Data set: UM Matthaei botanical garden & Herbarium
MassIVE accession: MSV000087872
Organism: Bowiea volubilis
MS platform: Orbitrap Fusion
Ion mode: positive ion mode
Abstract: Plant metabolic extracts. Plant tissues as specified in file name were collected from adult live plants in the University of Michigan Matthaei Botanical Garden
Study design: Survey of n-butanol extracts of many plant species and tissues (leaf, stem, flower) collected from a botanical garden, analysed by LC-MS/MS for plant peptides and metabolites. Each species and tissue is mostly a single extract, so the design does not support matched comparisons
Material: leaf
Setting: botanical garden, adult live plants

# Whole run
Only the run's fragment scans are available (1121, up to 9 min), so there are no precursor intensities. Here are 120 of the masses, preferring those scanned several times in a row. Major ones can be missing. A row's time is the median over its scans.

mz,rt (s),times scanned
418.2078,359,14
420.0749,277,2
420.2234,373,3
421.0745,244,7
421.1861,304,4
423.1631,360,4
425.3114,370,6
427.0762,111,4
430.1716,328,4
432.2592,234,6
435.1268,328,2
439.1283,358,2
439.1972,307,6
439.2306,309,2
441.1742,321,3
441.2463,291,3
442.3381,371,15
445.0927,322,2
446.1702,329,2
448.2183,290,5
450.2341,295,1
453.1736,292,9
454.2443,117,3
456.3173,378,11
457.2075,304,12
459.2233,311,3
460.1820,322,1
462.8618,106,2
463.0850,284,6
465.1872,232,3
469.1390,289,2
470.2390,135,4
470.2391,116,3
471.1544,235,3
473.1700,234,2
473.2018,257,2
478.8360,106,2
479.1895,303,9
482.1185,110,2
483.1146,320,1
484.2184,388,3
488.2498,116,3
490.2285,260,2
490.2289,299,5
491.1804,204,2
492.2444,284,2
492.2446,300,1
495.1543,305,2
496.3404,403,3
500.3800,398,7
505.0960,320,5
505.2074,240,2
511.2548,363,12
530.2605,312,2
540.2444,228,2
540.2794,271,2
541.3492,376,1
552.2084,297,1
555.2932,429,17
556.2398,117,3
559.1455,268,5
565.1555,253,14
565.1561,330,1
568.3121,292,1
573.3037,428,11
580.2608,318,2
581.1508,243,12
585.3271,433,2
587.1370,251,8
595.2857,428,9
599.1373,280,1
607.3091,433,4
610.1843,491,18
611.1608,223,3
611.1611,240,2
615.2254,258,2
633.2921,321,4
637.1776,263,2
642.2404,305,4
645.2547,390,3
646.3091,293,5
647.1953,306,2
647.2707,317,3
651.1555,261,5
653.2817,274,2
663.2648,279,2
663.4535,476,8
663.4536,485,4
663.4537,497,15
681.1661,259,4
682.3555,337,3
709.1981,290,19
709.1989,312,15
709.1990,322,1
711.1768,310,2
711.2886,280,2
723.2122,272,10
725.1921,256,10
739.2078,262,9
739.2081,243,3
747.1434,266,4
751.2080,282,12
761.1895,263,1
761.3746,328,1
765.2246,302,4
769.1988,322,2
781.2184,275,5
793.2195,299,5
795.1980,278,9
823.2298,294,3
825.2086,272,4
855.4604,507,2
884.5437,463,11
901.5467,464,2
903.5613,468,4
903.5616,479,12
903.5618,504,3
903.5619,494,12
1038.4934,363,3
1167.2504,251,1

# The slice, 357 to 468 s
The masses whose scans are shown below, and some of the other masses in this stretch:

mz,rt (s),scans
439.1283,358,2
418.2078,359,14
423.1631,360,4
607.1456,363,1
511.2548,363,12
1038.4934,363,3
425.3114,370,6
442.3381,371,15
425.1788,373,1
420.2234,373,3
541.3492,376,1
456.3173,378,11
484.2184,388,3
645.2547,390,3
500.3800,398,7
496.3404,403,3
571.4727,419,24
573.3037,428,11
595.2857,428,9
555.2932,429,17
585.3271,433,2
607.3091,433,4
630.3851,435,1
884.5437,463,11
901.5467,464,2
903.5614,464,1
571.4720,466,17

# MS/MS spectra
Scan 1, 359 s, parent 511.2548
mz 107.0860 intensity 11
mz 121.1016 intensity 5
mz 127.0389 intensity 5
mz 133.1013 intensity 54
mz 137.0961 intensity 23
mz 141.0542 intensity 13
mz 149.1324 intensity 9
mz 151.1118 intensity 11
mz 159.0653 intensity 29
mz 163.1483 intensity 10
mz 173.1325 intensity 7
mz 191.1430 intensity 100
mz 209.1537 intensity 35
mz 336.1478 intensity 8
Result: Ion formula C26H39O10+; adduct and structure open. A better scan would help confirm this.
Peaks: 209.1537: C13H21O2+; 191.1430: C13H19O+; 173.1325: C13H17+; 163.1483: C12H19+; 159.0653: C7H11O4+; 151.1118: C10H15O+; 149.1324: C11H17+; 141.0542: C7H9O3+; 137.0961: C9H13O+; 133.1013: C10H13+; 127.0389: C6H7O3+; 121.1016: C9H13+; 107.0860: C8H11+

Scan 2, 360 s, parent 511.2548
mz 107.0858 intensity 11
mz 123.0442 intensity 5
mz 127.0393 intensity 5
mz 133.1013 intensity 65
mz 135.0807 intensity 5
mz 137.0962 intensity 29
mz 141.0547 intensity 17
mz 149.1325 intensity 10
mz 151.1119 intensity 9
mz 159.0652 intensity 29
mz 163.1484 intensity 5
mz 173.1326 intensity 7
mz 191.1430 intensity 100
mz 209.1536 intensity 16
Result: Ion formula C26H39O10+; adduct and structure open. A better scan would help confirm this.
Peaks: 209.1536: C13H21O2+; 191.1430: C13H19O+; 173.1326: C13H17+; 163.1484: C12H19+; 159.0652: C7H11O4+; 151.1119: C10H15O+; 149.1325: C11H17+; 141.0547: C7H9O3+; 137.0962: C9H13O+; 135.0807: C9H11O+; 133.1013: C10H13+; 127.0393: C6H7O3+; 123.0442: C7H7O2+; 107.0858: C8H11+

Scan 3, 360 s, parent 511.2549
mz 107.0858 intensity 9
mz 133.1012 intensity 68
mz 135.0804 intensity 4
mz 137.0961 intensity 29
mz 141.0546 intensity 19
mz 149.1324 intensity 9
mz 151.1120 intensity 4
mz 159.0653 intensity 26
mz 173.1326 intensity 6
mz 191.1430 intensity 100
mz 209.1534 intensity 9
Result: Ion formula C26H39O10+; adduct and structure open. A better scan would help confirm this.
Peaks: 209.1534: C13H21O2+; 191.1430: C13H19O+; 173.1326: C13H17+; 159.0653: C7H11O4+; 151.1120: C10H15O+; 149.1324: C11H17+; 141.0546: C7H9O3+; 137.0961: C9H13O+; 135.0804: C9H11O+; 133.1012: C10H13+; 107.0858: C8H11+

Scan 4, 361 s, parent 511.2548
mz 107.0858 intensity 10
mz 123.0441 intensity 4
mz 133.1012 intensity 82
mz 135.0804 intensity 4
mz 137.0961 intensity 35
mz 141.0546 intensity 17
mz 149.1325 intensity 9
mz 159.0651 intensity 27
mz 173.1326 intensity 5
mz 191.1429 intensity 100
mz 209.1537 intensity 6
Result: Ion formula C26H39O10+; adduct and structure open. A better scan would help confirm this.
Peaks: 209.1537: C13H21O2+; 191.1429: C13H19O+; 173.1326: C13H17+; 159.0651: C7H11O4+; 149.1325: C11H17+; 141.0546: C7H9O3+; 137.0961: C9H13O+; 135.0804: C9H11O+; 133.1012: C10H13+; 123.0441: C7H7O2+; 107.0858: C8H11+

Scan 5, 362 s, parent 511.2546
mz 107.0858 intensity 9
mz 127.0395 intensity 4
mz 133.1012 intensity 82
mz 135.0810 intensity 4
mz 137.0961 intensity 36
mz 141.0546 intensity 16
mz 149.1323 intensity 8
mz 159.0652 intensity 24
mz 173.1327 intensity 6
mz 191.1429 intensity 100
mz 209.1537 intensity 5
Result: Ion formula C26H39O10+; adduct and structure open. A better scan would help confirm this.
Peaks: 209.1537: C13H21O2+; 191.1429: C13H19O+; 173.1327: C13H17+; 159.0652: C7H11O4+; 149.1323: C11H17+; 141.0546: C7H9O3+; 137.0961: C9H13O+; 135.0810: C9H11O+; 133.1012: C10H13+; 127.0395: C6H7O3+; 107.0858: C8H11+

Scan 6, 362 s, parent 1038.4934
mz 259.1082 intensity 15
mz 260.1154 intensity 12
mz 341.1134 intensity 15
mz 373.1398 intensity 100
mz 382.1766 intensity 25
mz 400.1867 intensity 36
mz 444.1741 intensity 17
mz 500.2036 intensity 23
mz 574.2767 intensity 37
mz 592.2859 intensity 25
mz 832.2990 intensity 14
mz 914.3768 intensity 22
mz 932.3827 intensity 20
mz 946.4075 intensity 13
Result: Best ion formula, uncertain: C50H78NaO21+. The selected precursor is its M+1 isotope peak.

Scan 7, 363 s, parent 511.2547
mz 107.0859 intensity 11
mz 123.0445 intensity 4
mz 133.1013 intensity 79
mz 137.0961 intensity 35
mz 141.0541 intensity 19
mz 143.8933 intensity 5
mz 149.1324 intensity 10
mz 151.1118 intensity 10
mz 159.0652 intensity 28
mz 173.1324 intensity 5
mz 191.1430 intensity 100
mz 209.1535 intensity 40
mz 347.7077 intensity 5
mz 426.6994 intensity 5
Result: Ion formula C26H39O10+; adduct and structure open. A better scan would help confirm this.
Peaks: 209.1535: C13H21O2+; 191.1430: C13H19O+; 173.1324: C13H17+; 159.0652: C7H11O4+; 151.1118: C10H15O+; 149.1324: C11H17+; 141.0541: C7H9O3+; 137.0961: C9H13O+; 133.1013: C10H13+; 123.0445: C7H7O2+; 107.0859: C8H11+

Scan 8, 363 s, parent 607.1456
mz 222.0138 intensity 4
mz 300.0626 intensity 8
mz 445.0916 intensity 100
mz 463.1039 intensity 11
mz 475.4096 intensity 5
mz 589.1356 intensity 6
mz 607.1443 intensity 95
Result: Best ion formula, uncertain: C28H29O15+. The selected precursor is its M+2 isotope peak.

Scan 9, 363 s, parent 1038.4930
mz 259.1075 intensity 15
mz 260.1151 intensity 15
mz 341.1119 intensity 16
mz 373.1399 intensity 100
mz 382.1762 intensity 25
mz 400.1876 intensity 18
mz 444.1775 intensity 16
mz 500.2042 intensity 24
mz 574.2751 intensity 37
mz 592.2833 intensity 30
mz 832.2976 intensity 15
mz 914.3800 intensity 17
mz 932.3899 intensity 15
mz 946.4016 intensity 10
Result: Best ion formula, uncertain: C50H78NaO21+. The selected precursor is its M+1 isotope peak.

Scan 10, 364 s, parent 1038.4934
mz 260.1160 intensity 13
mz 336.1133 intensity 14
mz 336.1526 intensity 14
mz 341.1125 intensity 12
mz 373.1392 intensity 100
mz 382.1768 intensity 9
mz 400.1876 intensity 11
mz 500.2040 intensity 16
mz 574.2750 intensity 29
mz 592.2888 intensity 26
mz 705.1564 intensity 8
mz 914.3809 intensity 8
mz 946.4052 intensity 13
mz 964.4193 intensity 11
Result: Best ion formula, uncertain: C50H78NaO21+. The selected precursor is its M+1 isotope peak.

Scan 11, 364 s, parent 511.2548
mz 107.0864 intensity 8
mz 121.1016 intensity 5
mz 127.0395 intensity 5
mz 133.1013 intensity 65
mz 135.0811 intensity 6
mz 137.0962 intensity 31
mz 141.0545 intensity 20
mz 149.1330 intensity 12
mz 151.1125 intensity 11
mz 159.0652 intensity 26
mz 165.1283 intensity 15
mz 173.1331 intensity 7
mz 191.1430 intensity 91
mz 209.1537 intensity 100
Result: Ion formula C26H39O10+; adduct and structure open. A better scan would help confirm this.
Peaks: 209.1537: C13H21O2+; 191.1430: C13H19O+; 173.1331: C13H17+; 165.1283: C11H17O+; 159.0652: C7H11O4+; 151.1125: C10H15O+; 149.1330: C11H17+; 141.0545: C7H9O3+; 137.0962: C9H13O+; 135.0811: C9H11O+; 133.1013: C10H13+; 127.0395: C6H7O3+; 121.1016: C9H13+; 107.0864: C8H11+

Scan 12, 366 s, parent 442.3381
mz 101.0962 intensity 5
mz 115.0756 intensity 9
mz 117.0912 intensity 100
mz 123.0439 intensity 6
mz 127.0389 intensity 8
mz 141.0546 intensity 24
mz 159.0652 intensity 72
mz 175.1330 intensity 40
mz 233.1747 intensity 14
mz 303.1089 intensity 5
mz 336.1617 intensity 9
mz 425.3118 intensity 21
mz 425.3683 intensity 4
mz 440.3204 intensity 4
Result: Likely PPG (7), CC(O)COC(C)COC(C)COC(C)COC(C)COC(C)COC(C)CO (C21H44O8, [M+NH4]+). Class: Organooxygen compounds.
Ranked candidates for C21H44O8 [M+NH4]+: PPG (7), CC(O)COC(C)COC(C)COC(C)COC(C)COC(C)COC(C)CO (0.70); CC(O)COCC(C)OCC(C)OCC(C)OCC(C)OCC(C)OCC(C)O (0.04); not listed (0.26)
Peaks: 425.3118: C21H45O8+; 233.1747: C12H25O4+; 175.1330: C9H19O3+; 159.0652: C7H11O4+; 141.0546: C7H9O3+; 127.0389: C6H7O3+; 123.0439: C7H7O2+; 117.0912: C6H13O2+; 115.0756: C6H11O2+; 101.0962: C6H13O+

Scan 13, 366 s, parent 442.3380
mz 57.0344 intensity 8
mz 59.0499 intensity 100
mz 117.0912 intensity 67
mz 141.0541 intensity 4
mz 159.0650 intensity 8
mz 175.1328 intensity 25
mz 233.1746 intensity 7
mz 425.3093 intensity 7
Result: Likely PPG (7), CC(O)COC(C)COC(C)COC(C)COC(C)COC(C)COC(C)CO (C21H44O8, [M+NH4]+). Class: Organooxygen compounds.
Ranked candidates for C21H44O8 [M+NH4]+: PPG (7), CC(O)COC(C)COC(C)COC(C)COC(C)COC(C)COC(C)CO (0.86); CC(O)COCC(C)OCC(C)OCC(C)OCC(C)OCC(C)OCC(C)O (0.03); not listed (0.11)
Peaks: 425.3093: C21H45O8+; 233.1746: C12H25O4+; 175.1328: C9H19O3+; 159.0650: C7H11O4+; 141.0541: C7H9O3+; 117.0912: C6H13O2+; 59.0499: C3H7O+; 57.0344: C3H5O+

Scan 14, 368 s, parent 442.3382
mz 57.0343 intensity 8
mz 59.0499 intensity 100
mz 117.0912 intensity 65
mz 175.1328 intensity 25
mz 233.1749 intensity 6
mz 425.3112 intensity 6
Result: Likely PPG (7), CC(O)COC(C)COC(C)COC(C)COC(C)COC(C)COC(C)CO (C21H44O8, [M+NH4]+). Class: Organooxygen compounds.
Ranked candidates for C21H44O8 [M+NH4]+: PPG (7), CC(O)COC(C)COC(C)COC(C)COC(C)COC(C)COC(C)CO (0.86); CC(O)COCC(C)OCC(C)OCC(C)OCC(C)OCC(C)OCC(C)O (0.03); not listed (0.11)
Peaks: 425.3112: C21H45O8+; 233.1749: C12H25O4+; 175.1328: C9H19O3+; 117.0912: C6H13O2+; 59.0499: C3H7O+; 57.0343: C3H5O+

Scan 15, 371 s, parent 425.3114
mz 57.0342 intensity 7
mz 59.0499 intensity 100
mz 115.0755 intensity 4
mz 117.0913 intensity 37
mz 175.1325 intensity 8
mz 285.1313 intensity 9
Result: Appears at about the same time as scan 12, and together they fit one molecule, C21H44O8, as [M+NH4]+ there and [M+H]+ here. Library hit: PPG (7); C21H44O8; [M+H]+; CC(O)COC(C)COC(C)COC(C)COC(C)COC(C)COC(C)CO. Isomers are not excluded. (Organic oxygen compounds > Organooxygen compounds).
Peaks: 175.1325: C9H19O3+; 117.0913: C6H13O2+; 115.0755: C6H11O2+; 59.0499: C3H7O+; 57.0342: C3H5O+

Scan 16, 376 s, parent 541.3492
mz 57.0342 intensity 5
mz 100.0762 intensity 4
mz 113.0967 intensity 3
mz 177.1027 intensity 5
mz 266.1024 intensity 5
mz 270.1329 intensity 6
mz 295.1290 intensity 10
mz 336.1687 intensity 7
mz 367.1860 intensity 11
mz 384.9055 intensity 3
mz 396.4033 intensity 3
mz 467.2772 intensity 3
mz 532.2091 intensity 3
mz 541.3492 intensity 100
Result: Small ions: 113.0967 C7H13O+, 100.0762 C5H10NO+, 57.0342 C3H5O+. Tentative formulas, best first: C28H49N2O8+, score 0.17. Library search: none.

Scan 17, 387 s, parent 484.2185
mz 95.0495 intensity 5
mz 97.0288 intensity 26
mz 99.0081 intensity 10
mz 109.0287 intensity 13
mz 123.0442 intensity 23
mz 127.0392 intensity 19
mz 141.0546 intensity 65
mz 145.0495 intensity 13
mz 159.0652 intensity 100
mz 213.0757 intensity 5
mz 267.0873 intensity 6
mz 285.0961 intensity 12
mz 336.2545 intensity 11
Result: Best ion formula, uncertain: C23H34NO10+.
Peaks: 285.0961: C13H17O7+; 267.0873: C13H15O6+; 213.0757: C10H13O5+; 159.0652: C7H11O4+; 145.0495: C6H9O4+; 141.0546: C7H9O3+; 127.0392: C6H7O3+; 123.0442: C7H7O2+; 109.0287: C6H5O2+; 99.0081: C4H3O3+; 97.0288: C5H5O2+; 95.0495: C6H7O+

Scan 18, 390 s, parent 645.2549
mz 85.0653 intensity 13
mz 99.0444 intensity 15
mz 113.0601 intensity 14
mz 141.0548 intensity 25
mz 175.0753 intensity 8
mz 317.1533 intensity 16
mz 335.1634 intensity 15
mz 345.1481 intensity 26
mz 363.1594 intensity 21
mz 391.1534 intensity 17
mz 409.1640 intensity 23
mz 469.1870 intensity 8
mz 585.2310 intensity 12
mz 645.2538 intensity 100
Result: C33H41O13+; most likely C33H40O13 as [M+H]+. No structure assigned. Class: Steroids and steroid derivatives.
Peaks: 645.2538: precursor; 585.2310: C31H37O11+; 469.1870: C26H29O8+; 409.1640: C24H25O6+; 391.1534: C24H23O5+; 363.1594: C23H23O4+; 345.1481: C23H21O3+; 335.1634: C22H23O3+; 317.1533: C22H21O2+; 175.0753: C11H11O2+; 141.0548: C7H9O3+; 113.0601: C6H9O2+; 99.0444: C5H7O2+; 85.0653: C5H9O+

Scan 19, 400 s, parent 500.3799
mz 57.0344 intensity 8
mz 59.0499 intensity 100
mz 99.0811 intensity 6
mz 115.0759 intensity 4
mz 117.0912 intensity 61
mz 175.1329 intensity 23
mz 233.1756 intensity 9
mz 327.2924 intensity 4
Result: Likely PPG (8), CC(O)COC(C)COC(C)COC(C)COC(C)COC(C)COC(C)COC(C)CO (C24H50O9, [M+NH4]+). Class: Organooxygen compounds.
Ranked candidates for C24H50O9 [M+NH4]+: PPG (8), CC(O)COC(C)COC(C)COC(C)COC(C)COC(C)COC(C)COC(C)CO (0.72); CC(O)COC(C)COC(C)COC(C)COCC(C)OCC(C)OCC(C)OCC(C)O (0.06); not listed (0.22)
Peaks: 233.1756: C12H25O4+; 175.1329: C9H19O3+; 117.0912: C6H13O2+; 115.0759: C6H11O2+; 99.0811: C6H11O+; 59.0499: C3H7O+; 57.0344: C3H5O+

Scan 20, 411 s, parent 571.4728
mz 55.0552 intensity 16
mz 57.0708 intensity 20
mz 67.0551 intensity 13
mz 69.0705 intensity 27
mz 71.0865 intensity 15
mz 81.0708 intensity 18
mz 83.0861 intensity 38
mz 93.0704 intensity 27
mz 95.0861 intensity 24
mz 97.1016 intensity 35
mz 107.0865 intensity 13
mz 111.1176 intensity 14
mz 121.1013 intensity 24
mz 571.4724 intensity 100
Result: Best ion formula, uncertain: C37H63O4+.
Peaks: 571.4724: precursor; 121.1013: C9H13+; 111.1176: C8H15+; 107.0865: C8H11+; 97.1016: C7H13+; 95.0861: C7H11+; 93.0704: C7H9+; 83.0861: C6H11+; 81.0708: C6H9+; 71.0865: C5H11+; 69.0705: C5H9+; 67.0551: C5H7+; 57.0708: C4H9+; 55.0552: C4H7+

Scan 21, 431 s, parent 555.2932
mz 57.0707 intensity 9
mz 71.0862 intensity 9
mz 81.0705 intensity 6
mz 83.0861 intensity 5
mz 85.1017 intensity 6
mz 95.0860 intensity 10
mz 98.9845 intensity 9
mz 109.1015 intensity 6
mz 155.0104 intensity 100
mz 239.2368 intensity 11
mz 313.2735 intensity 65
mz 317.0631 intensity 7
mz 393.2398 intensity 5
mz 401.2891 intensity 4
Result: Probably LPI 16:0, C25H49O12P, as [M+H-H2O]+.
Peaks: 401.2891: C22H41O6+; 393.2398: C19H38O6P+; 317.0631: C9H18O10P+; 313.2735: C19H37O3+; 239.2368: C16H31O+; 155.0104: C3H8O5P+; 109.1015: C8H13+; 98.9845: H4O4P+; 95.0860: C7H11+; 85.1017: C6H13+; 83.0861: C6H11+; 81.0705: C6H9+; 71.0862: C5H11+; 57.0707: C4H9+

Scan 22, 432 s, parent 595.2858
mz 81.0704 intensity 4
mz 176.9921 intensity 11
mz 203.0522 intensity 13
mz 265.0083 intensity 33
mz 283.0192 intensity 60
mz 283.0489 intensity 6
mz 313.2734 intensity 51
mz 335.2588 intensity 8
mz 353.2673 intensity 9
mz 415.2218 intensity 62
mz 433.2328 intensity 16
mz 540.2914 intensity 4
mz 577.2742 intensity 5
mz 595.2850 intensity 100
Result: Probably LPI 16:0, C25H49O12P, as [M+Na]+.
Peaks: 595.2850: precursor; 577.2742: C25H47NaO11P+; 433.2328: C19H39NaO7P+; 415.2218: C19H37NaO6P+; 335.2588: C21H35O3+; 313.2734: C19H37O3+; 283.0192: C6H13NaO9P+; 265.0083: C6H11NaO8P+; 203.0522: C6H12NaO6+; 176.9921: C3H7NaO5P+; 81.0704: C6H9+

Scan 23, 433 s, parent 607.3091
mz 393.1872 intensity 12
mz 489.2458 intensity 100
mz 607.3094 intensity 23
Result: Best ion formula, uncertain: C30H48NaO11+.
Peaks: 607.3094: precursor; 489.2458: C25H38NaO8+; 393.1872: C19H30NaO7+

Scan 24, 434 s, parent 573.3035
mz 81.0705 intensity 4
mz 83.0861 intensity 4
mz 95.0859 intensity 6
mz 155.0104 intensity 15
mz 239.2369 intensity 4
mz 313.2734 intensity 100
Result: Elutes with scan 22, and together they fit one molecule, C25H49O12P, as [M+Na]+ there and [M+H]+ here. A weak lead: LPI 16:0, C25H49O12P, [M+H]+. This ion alone may not settle the call.
Peaks: 313.2734: C19H37O3+; 239.2369: C16H31O+; 155.0104: C3H8O5P+; 95.0859: C7H11+; 83.0861: C6H11+; 81.0705: C6H9+

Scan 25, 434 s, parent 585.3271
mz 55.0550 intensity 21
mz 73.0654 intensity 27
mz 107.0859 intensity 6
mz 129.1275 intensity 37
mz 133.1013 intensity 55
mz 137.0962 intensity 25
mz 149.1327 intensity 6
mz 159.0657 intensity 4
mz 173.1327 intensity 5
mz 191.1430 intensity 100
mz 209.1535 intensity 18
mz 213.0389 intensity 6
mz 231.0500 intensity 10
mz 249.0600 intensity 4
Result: Tentative formulas, best first: C30H49O11+, score 0.79. If C30H49O11+: assigned product ions: 249.0600 C9H13O8+, 231.0500 C9H11O7+, 213.0389 C9H9O6+, 209.1535 C13H21O2+, 191.1430 C13H19O+, 173.1327 C13H17+, 159.0657 C7H11O4+, 149.1327 C11H17+, 137.0962 C9H13O+, 133.1013 C10H13+, 129.1275 C8H17O+, 107.0859 C8H11+, 73.0654 C4H9O+, 55.0550 C4H7+. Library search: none.

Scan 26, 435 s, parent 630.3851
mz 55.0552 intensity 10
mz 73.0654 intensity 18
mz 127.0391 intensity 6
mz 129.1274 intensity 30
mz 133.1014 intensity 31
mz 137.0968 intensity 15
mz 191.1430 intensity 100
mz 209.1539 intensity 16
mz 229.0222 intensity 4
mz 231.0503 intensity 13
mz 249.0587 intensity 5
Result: Tentative formulas, best first: C32H56NO11+, score 0.53. If C32H56NO11+: peaks explained: 231.0503 C9H11O7+, 209.1539 C13H21O2+, 191.1430 C13H19O+, 137.0968 C9H13O+, 133.1014 C10H13+, 129.1274 C8H17O+, 127.0391 C6H7O3+, 73.0654 C4H9O+, 55.0552 C4H7+. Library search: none.

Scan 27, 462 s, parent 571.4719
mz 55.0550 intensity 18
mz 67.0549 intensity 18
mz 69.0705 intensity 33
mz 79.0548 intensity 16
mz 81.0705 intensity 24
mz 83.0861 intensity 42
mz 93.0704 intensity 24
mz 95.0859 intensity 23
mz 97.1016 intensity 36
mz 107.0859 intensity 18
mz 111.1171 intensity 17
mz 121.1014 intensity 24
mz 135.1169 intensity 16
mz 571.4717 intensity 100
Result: Best ion formula, uncertain: C37H63O4+.
Peaks: 571.4717: precursor; 135.1169: C10H15+; 121.1014: C9H13+; 111.1171: C8H15+; 107.0859: C8H11+; 97.1016: C7H13+; 95.0859: C7H11+; 93.0704: C7H9+; 83.0861: C6H11+; 81.0705: C6H9+; 79.0548: C6H7+; 69.0705: C5H9+; 67.0549: C5H7+; 55.0550: C4H7+

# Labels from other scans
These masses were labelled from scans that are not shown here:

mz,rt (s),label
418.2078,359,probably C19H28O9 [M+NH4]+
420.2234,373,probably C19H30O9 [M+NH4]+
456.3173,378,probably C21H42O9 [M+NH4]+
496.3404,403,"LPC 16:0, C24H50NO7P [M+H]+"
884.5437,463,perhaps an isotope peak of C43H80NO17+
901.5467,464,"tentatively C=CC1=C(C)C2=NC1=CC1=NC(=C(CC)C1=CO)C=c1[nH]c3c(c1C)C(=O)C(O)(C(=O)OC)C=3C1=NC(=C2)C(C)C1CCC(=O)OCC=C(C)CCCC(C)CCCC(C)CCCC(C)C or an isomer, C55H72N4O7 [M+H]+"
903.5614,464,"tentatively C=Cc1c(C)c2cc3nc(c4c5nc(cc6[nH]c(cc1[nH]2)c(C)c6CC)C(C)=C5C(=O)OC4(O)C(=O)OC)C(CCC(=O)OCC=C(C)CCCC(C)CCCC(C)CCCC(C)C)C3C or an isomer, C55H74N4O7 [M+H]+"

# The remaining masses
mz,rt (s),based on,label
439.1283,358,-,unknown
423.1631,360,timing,probably [M+Na]+ of the molecule that gives 418.2078 (C19H28O9)
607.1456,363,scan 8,perhaps an isotope peak of C28H29O15+
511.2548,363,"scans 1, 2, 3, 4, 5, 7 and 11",probably C26H39O10+
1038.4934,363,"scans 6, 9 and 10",perhaps an isotope peak of C50H78NaO21+
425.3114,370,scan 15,"putatively PPG (7), C21H44O8 [M+H]+, usually a lab contaminant"
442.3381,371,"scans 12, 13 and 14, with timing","probably [M+NH4]+ of the molecule that gives 425.3114 (putatively PPG (7)), usually a lab contaminant"
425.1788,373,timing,probably [M+Na]+ of the molecule that gives 420.2234 (C19H30O9)
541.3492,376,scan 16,unknown
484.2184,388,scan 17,tentatively C23H34NO10+
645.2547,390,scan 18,probably C33H40O13 [M+H]+
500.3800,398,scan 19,"likely PPG (8), C24H50O9 [M+NH4]+, usually a lab contaminant"
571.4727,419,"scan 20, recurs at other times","tentatively C37H63O4+ (perhaps background, or a peak's tail)"
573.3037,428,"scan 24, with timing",probably [M+H]+ of the molecule that gives 595.2857 (likely LPI 16:0)
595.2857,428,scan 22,"likely LPI 16:0, C25H49O12P [M+Na]+"
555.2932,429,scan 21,"likely LPI 16:0, C25H49O12P [M+H-H2O]+"
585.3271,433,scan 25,unknown
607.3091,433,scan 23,tentatively C30H48NaO11+
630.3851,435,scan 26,unknown
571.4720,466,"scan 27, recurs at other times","tentatively C37H63O4+ (perhaps background, or a peak's tail)"

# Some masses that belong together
- At 359 s, 2 masses probably come from one molecule, C19H28O9: 418.2078 [M+NH4]+ and 423.1631 [M+Na]+.
- At 370 s, 2 masses probably come from one molecule, putatively PPG (7) (C21H44O8), usually a lab contaminant: 425.3114 [M+H]+ and 442.3381 [M+NH4]+.
- At 373 s, 2 masses probably come from one molecule, C19H30O9: 420.2234 [M+NH4]+ and 425.1788 [M+Na]+.
- At 428 s, 2 masses probably come from one molecule, likely LPI 16:0 (C25H49O12P): 595.2857 [M+Na]+ and 573.3037 [M+H]+.